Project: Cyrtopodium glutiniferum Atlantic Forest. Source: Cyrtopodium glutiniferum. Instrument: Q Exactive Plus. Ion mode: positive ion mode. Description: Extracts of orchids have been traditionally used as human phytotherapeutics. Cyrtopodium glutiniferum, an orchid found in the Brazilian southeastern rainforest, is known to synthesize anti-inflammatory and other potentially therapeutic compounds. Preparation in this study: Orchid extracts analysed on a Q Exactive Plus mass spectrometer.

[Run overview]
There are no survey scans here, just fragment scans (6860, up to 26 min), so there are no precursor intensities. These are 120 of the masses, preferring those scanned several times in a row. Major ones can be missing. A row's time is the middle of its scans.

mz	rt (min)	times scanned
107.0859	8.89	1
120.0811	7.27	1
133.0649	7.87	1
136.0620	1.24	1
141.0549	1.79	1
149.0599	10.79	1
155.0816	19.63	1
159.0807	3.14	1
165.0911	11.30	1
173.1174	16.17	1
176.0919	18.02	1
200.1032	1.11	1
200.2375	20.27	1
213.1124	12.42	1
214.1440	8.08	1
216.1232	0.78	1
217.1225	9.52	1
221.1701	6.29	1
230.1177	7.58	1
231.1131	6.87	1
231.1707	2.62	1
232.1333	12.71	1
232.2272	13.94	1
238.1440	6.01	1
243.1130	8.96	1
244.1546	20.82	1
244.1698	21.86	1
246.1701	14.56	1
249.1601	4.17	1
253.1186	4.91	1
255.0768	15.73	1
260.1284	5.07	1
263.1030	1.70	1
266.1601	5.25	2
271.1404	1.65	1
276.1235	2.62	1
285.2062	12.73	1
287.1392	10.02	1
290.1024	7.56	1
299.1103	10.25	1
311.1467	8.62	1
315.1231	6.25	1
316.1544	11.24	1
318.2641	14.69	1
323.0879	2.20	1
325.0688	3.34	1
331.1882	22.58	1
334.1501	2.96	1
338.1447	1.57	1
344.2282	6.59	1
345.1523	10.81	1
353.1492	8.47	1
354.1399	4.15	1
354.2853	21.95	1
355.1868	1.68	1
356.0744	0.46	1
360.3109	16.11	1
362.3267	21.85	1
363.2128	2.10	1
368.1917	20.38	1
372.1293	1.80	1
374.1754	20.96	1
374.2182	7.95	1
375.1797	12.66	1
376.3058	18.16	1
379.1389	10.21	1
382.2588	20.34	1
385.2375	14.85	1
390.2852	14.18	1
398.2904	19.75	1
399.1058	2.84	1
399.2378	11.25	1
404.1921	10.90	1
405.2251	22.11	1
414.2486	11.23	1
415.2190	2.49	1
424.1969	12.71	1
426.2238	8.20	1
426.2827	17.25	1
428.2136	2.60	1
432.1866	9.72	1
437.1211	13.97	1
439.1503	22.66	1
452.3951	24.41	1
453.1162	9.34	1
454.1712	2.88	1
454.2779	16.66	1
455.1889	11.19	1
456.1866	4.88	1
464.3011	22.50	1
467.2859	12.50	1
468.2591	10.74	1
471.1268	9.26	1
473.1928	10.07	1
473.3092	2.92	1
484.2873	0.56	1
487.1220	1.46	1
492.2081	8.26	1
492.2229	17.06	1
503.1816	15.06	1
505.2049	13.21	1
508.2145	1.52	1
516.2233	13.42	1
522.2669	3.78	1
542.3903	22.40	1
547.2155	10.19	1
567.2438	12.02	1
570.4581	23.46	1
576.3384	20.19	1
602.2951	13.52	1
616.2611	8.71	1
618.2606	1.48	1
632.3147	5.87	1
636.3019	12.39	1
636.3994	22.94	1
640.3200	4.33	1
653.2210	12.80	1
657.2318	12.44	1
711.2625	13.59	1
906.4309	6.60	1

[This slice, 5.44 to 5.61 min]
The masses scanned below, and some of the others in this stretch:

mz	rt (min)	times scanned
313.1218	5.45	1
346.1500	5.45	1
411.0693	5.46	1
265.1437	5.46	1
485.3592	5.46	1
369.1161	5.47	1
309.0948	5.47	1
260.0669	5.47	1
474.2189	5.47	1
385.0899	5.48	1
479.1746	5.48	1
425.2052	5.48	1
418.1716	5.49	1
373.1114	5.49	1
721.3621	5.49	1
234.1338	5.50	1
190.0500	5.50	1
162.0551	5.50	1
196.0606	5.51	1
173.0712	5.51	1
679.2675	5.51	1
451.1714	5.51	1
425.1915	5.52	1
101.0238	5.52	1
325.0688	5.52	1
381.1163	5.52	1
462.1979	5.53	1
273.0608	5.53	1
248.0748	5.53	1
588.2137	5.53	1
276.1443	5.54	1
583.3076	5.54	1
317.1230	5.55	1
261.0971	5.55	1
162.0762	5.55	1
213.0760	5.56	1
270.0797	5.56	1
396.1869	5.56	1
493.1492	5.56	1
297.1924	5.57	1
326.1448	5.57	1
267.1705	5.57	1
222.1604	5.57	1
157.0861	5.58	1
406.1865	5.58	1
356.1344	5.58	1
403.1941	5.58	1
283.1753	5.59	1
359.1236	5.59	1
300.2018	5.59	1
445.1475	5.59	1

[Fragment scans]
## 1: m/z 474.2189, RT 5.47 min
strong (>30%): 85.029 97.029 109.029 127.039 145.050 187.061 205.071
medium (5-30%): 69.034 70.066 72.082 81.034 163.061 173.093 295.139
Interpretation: Ion C18H36NO13+, likely [M+NH4]+ of C18H32O13; structure open. Estimated probability 0.94. Likely class: Organooxygen compounds.

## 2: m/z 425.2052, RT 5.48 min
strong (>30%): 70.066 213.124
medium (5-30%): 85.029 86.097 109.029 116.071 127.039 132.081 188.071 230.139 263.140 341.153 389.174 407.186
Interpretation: Fragments with one fitting formula: 116.071 C5H10NO2+, 109.029 C6H5O2+, 86.097 C5H12N+, 85.029 C4H5O2+, 70.066 C4H8N+. Commonly read as 86.097 (leucine or isoleucine immonium), 70.066 (proline immonium), though other structures fit. Candidate ion formulas, none certain: C22H30N2NaO5+ 0.12.

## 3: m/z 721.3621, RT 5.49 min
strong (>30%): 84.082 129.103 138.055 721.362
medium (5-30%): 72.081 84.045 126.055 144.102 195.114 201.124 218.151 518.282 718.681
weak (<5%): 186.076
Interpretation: Fragments with one fitting formula: 144.102 C7H14NO2+, 138.055 C7H8NO2+, 129.103 C6H13N2O+, 126.055 C6H8NO2+, 84.082 C5H10N+. Commonly read as 84.082 (lysine or pipecolate immonium), though other structures fit.

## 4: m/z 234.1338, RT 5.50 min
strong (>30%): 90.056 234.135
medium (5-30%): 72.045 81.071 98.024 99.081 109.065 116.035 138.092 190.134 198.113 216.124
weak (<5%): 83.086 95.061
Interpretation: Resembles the [M+H]+ spectrum of pantothenic acid (CC(C)(CO)C(O)C(=O)NCCC(=O)O, m/z 220.1179); the precursor differs by +CH2. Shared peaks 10, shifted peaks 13. That gives C10H19NO5 ([M+H]+). The formula is firmer than the structure.

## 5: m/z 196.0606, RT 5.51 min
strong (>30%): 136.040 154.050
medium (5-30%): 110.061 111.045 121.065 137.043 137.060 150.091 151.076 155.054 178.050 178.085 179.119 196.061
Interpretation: Ion C9H10NO4+, likely [M+H]+ of C9H9NO4; structure open. Estimated probability 1.00. Likely class: Benzene and substituted derivatives.
Ranked candidates for C9H9NO4 [M+H]+: 3-Acetamido-4-hydroxybenzoic acid, CC(=O)Nc1cc(C(=O)O)ccc1O: 0.16 | 4-acetamido-3-hydroxybenzoic acid, CC(=O)Nc1ccc(C(=O)O)cc1O: 0.04 | other: 0.80

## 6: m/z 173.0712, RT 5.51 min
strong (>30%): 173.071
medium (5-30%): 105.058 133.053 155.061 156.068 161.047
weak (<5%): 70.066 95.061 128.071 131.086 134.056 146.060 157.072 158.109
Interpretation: Ion C10H9N2O+, likely [M+H]+ of C10H8N2O; structure open. Estimated probability 0.95.

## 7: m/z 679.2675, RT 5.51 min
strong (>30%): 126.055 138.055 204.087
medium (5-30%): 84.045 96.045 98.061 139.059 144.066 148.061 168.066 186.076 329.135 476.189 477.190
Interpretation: Tentative: (NAG)(anNAM)-Ae (C27H42N4O16, [M+H]+), CC(=O)NC1C(OC2C3COC(O3)C(NC(C)=O)C2OC(C)C(=O)NC(C)C(=O)NC(CCC(=O)O)C(=O)O)OC(CO)C(O)C1O, or a close isomer. Compound class: Carboxylic acids and derivatives.

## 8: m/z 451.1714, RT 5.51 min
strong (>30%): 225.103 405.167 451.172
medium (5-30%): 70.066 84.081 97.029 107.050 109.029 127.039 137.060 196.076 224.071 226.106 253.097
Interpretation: Tentative composition C21H27N2O9+. Estimated probability 0.65.

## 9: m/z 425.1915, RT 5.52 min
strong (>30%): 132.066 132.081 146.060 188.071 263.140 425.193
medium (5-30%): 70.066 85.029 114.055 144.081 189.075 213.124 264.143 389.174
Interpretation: Ion C20H29N2O8+, likely [M+H]+ of C20H28N2O8; structure open. Estimated probability 0.99.
Ranked candidates for C20H28N2O8 [M+H]+: CC(CNC(Cc1c[nH]c2ccccc12)C(=O)O)OC1OC(CO)C(O)C(O)C1O (in silico): 0.08 | CC(COC1OC(CO)C(O)C(O)C1O)NC(Cc1c[nH]c2ccccc12)C(=O)O (in silico): 0.05 | other: 0.87

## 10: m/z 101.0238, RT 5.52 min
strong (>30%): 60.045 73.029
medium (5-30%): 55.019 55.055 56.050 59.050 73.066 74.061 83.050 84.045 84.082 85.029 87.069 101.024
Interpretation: Mass differences fit CO to 73.029, CH2O2 to 55.019. Fragments with one fitting formula: 85.029 C4H5O2+, 73.029 C3H5O2+.

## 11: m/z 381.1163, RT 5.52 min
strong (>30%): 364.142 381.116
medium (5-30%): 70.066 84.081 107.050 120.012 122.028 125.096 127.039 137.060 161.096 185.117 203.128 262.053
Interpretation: Fragments with one fitting formula: 161.096 C11H13O+, 127.039 C6H7O3+, 125.096 C8H13O+, 107.050 C7H7O+, 70.066 C4H8N+. Commonly read as 70.066 (proline immonium), though other structures fit.

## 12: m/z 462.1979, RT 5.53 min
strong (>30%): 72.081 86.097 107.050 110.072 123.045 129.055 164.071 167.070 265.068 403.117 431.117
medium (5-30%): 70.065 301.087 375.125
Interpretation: Tentative composition C20H32NO11+. This ion alone may not settle the call. Estimated probability 0.84.

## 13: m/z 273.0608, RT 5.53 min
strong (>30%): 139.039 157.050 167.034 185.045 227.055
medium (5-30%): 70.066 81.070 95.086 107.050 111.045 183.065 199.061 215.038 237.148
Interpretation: Formula only (level 4): ion C11H13O8+; adduct uncertain.

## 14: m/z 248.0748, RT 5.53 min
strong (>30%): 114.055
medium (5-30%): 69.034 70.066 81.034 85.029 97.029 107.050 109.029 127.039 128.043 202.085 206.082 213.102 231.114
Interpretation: Tentative composition C12H11N2O4+. The selected precursor is its M+1 isotope peak.

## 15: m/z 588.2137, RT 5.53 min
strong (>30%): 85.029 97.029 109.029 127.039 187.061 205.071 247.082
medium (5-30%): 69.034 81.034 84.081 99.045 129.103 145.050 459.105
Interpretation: Ion C22H38NO17+, likely [M+NH4]+ of C22H34O17; structure open. Estimated probability 0.96.

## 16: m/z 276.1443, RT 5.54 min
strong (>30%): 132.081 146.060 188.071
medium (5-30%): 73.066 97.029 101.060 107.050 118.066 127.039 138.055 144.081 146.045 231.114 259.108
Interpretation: Mass differences fit C8H13NO5 to 73.066. Tentative composition C12H22NO6+. Estimated probability 0.81.

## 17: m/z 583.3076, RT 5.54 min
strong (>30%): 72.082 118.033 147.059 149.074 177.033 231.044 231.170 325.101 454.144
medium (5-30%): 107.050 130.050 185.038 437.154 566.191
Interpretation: Fragments with one fitting formula: 130.050 C5H8NO3+, 107.050 C7H7O+.

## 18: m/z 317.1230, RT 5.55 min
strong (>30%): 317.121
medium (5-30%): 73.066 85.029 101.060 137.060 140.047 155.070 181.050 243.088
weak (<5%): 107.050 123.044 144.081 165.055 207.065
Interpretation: Mass differences fit C6H10O5 to 155.070, C6H12O6 to 137.060. Fragments with one fitting formula: 155.070 C8H11O3+, 123.044 C7H7O2+, 101.060 C5H9O2+, 85.029 C4H5O2+, 73.066 C4H9O+.

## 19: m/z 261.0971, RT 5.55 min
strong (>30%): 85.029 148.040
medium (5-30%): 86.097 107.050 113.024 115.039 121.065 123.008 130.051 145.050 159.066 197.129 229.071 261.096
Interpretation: Composition C11H17O7+; not identified further. Estimated probability 0.99.

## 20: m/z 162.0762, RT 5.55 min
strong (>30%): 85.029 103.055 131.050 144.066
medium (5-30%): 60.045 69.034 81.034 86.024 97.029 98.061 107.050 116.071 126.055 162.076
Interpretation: Mass differences fit H2O to 144.066, 2 H2O to 126.055, CH2O2 + H2O to 98.061. Composition C6H12NO4+; not identified further. Estimated probability 1.00.

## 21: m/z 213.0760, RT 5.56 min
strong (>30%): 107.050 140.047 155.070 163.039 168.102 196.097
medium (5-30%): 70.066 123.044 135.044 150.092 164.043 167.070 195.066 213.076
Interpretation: Level 4: C10H12O5 | [M+H]+.

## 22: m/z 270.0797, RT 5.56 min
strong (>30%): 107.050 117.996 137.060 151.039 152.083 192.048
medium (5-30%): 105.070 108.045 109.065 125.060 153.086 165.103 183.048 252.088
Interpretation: Ion C12H16NO4S+, likely [M+H]+ of C12H15NO4S; structure open. Estimated probability 0.82.

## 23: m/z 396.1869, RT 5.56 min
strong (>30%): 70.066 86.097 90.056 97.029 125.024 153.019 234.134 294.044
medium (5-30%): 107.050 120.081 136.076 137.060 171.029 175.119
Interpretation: Ion C16H30NO10+, likely [M+H]+ of C16H29NO10; structure open. Estimated probability 0.96. Likely class: Fatty Acyls.

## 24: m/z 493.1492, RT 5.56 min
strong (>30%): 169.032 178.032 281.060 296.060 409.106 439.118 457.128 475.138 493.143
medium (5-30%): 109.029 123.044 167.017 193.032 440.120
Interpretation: Mass differences fit 2 H2O to 457.128, 3 H2O to 439.118. Fragments with one fitting formula: 123.044 C7H7O2+, 109.029 C6H5O2+.

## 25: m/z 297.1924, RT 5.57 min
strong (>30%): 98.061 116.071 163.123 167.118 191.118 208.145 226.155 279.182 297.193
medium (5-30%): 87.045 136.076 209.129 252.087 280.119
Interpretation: Ion C14H25N4O3+, likely [M+H]+ of C14H24N4O3; structure open. Estimated probability 0.75.

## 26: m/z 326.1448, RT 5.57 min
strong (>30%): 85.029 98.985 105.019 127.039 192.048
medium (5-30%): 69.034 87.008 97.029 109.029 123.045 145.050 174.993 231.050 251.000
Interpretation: Ion C12H24NO9+, likely [M+NH4]+ of C12H20O9; structure open. Estimated probability 0.96.
Ranked candidates for C12H20O9 [M+NH4]+: CC(C)OC1OC(COC(=O)CC(=O)O)C(O)C(O)C1O (in silico): 0.15 | CCCOC1OC(COC(=O)CC(=O)O)C(O)C(O)C1O (in silico): 0.06 | other: 0.79

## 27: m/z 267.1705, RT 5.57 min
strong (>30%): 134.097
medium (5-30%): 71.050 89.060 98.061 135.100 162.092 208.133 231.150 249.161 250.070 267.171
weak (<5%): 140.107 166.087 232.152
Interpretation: Composition C14H23N2O3+; not identified further. Estimated probability 0.99.

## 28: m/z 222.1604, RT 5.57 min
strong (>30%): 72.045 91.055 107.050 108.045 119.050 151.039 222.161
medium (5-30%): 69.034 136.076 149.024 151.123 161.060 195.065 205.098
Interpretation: Tentative composition C12H20N3O+. This scan alone may not settle the call.

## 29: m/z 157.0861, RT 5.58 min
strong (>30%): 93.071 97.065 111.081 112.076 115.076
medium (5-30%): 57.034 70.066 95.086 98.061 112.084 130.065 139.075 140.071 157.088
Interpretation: Mass differences fit C2H2O to 115.076, CH2O2 to 111.081, C2H4O2 to 97.065, CH2O2 + H2O to 93.071. Fragments with one fitting formula: 115.076 C6H11O2+, 112.076 C6H10NO+, 111.081 C7H11O+, 97.065 C6H9O+, 93.071 C7H9+.

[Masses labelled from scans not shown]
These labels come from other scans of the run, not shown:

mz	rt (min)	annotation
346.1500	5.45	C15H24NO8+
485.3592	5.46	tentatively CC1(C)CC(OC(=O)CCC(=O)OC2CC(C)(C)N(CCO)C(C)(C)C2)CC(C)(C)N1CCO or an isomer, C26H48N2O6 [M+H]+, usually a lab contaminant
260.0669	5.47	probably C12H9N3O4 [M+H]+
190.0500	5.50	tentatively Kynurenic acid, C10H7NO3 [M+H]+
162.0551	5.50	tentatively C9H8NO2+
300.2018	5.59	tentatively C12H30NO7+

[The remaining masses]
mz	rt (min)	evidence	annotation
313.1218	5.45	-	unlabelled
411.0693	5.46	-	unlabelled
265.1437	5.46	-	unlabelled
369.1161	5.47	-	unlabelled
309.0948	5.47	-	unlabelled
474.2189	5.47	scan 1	probably C18H32O13 [M+NH4]+
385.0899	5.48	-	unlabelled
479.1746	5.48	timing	probably [M+Na]+ of the molecule that gives 474.2189 (C18H32O13)
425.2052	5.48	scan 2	unlabelled
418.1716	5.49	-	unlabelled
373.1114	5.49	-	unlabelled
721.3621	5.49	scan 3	unlabelled
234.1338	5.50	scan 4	probably C10H19NO5 [M+H]+
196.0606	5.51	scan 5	probably C9H9NO4 [M+H]+
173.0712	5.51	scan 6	probably C10H8N2O [M+H]+
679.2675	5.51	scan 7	tentatively (NAG)(anNAM)-Ae or an isomer, C27H42N4O16 [M+H]+
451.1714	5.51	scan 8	tentatively C21H27N2O9+
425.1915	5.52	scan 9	probably C20H28N2O8 [M+H]+
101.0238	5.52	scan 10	unlabelled
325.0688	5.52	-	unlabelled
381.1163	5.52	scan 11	unlabelled
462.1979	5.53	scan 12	tentatively C20H32NO11+
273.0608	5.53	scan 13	C11H13O8+
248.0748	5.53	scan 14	perhaps an isotope peak of C12H11N2O4+
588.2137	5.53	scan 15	probably C22H34O17 [M+NH4]+
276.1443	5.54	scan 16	tentatively C12H22NO6+
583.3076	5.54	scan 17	unlabelled
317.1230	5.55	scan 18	unlabelled
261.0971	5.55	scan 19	C11H17O7+
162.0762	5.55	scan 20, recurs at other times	C6H12NO4+ (perhaps background, or a peak's tail)
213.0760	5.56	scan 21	probably C10H12O5 [M+H]+
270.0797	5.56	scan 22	probably C12H15NO4S [M+H]+
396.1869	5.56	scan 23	probably C16H29NO10 [M+H]+
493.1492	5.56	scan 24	unlabelled
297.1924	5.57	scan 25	probably C14H24N4O3 [M+H]+
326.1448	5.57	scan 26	probably C12H20O9 [M+NH4]+
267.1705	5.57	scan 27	C14H23N2O3+
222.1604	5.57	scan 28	tentatively C12H20N3O+
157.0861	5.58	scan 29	unlabelled
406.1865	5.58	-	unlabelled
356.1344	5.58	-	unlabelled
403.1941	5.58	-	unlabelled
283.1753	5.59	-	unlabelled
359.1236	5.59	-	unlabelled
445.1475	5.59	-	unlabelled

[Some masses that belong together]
- At 5.47 min, 2 masses probably come from one molecule, C18H32O13: 474.2189 [M+NH4]+ and 479.1746 [M+Na]+.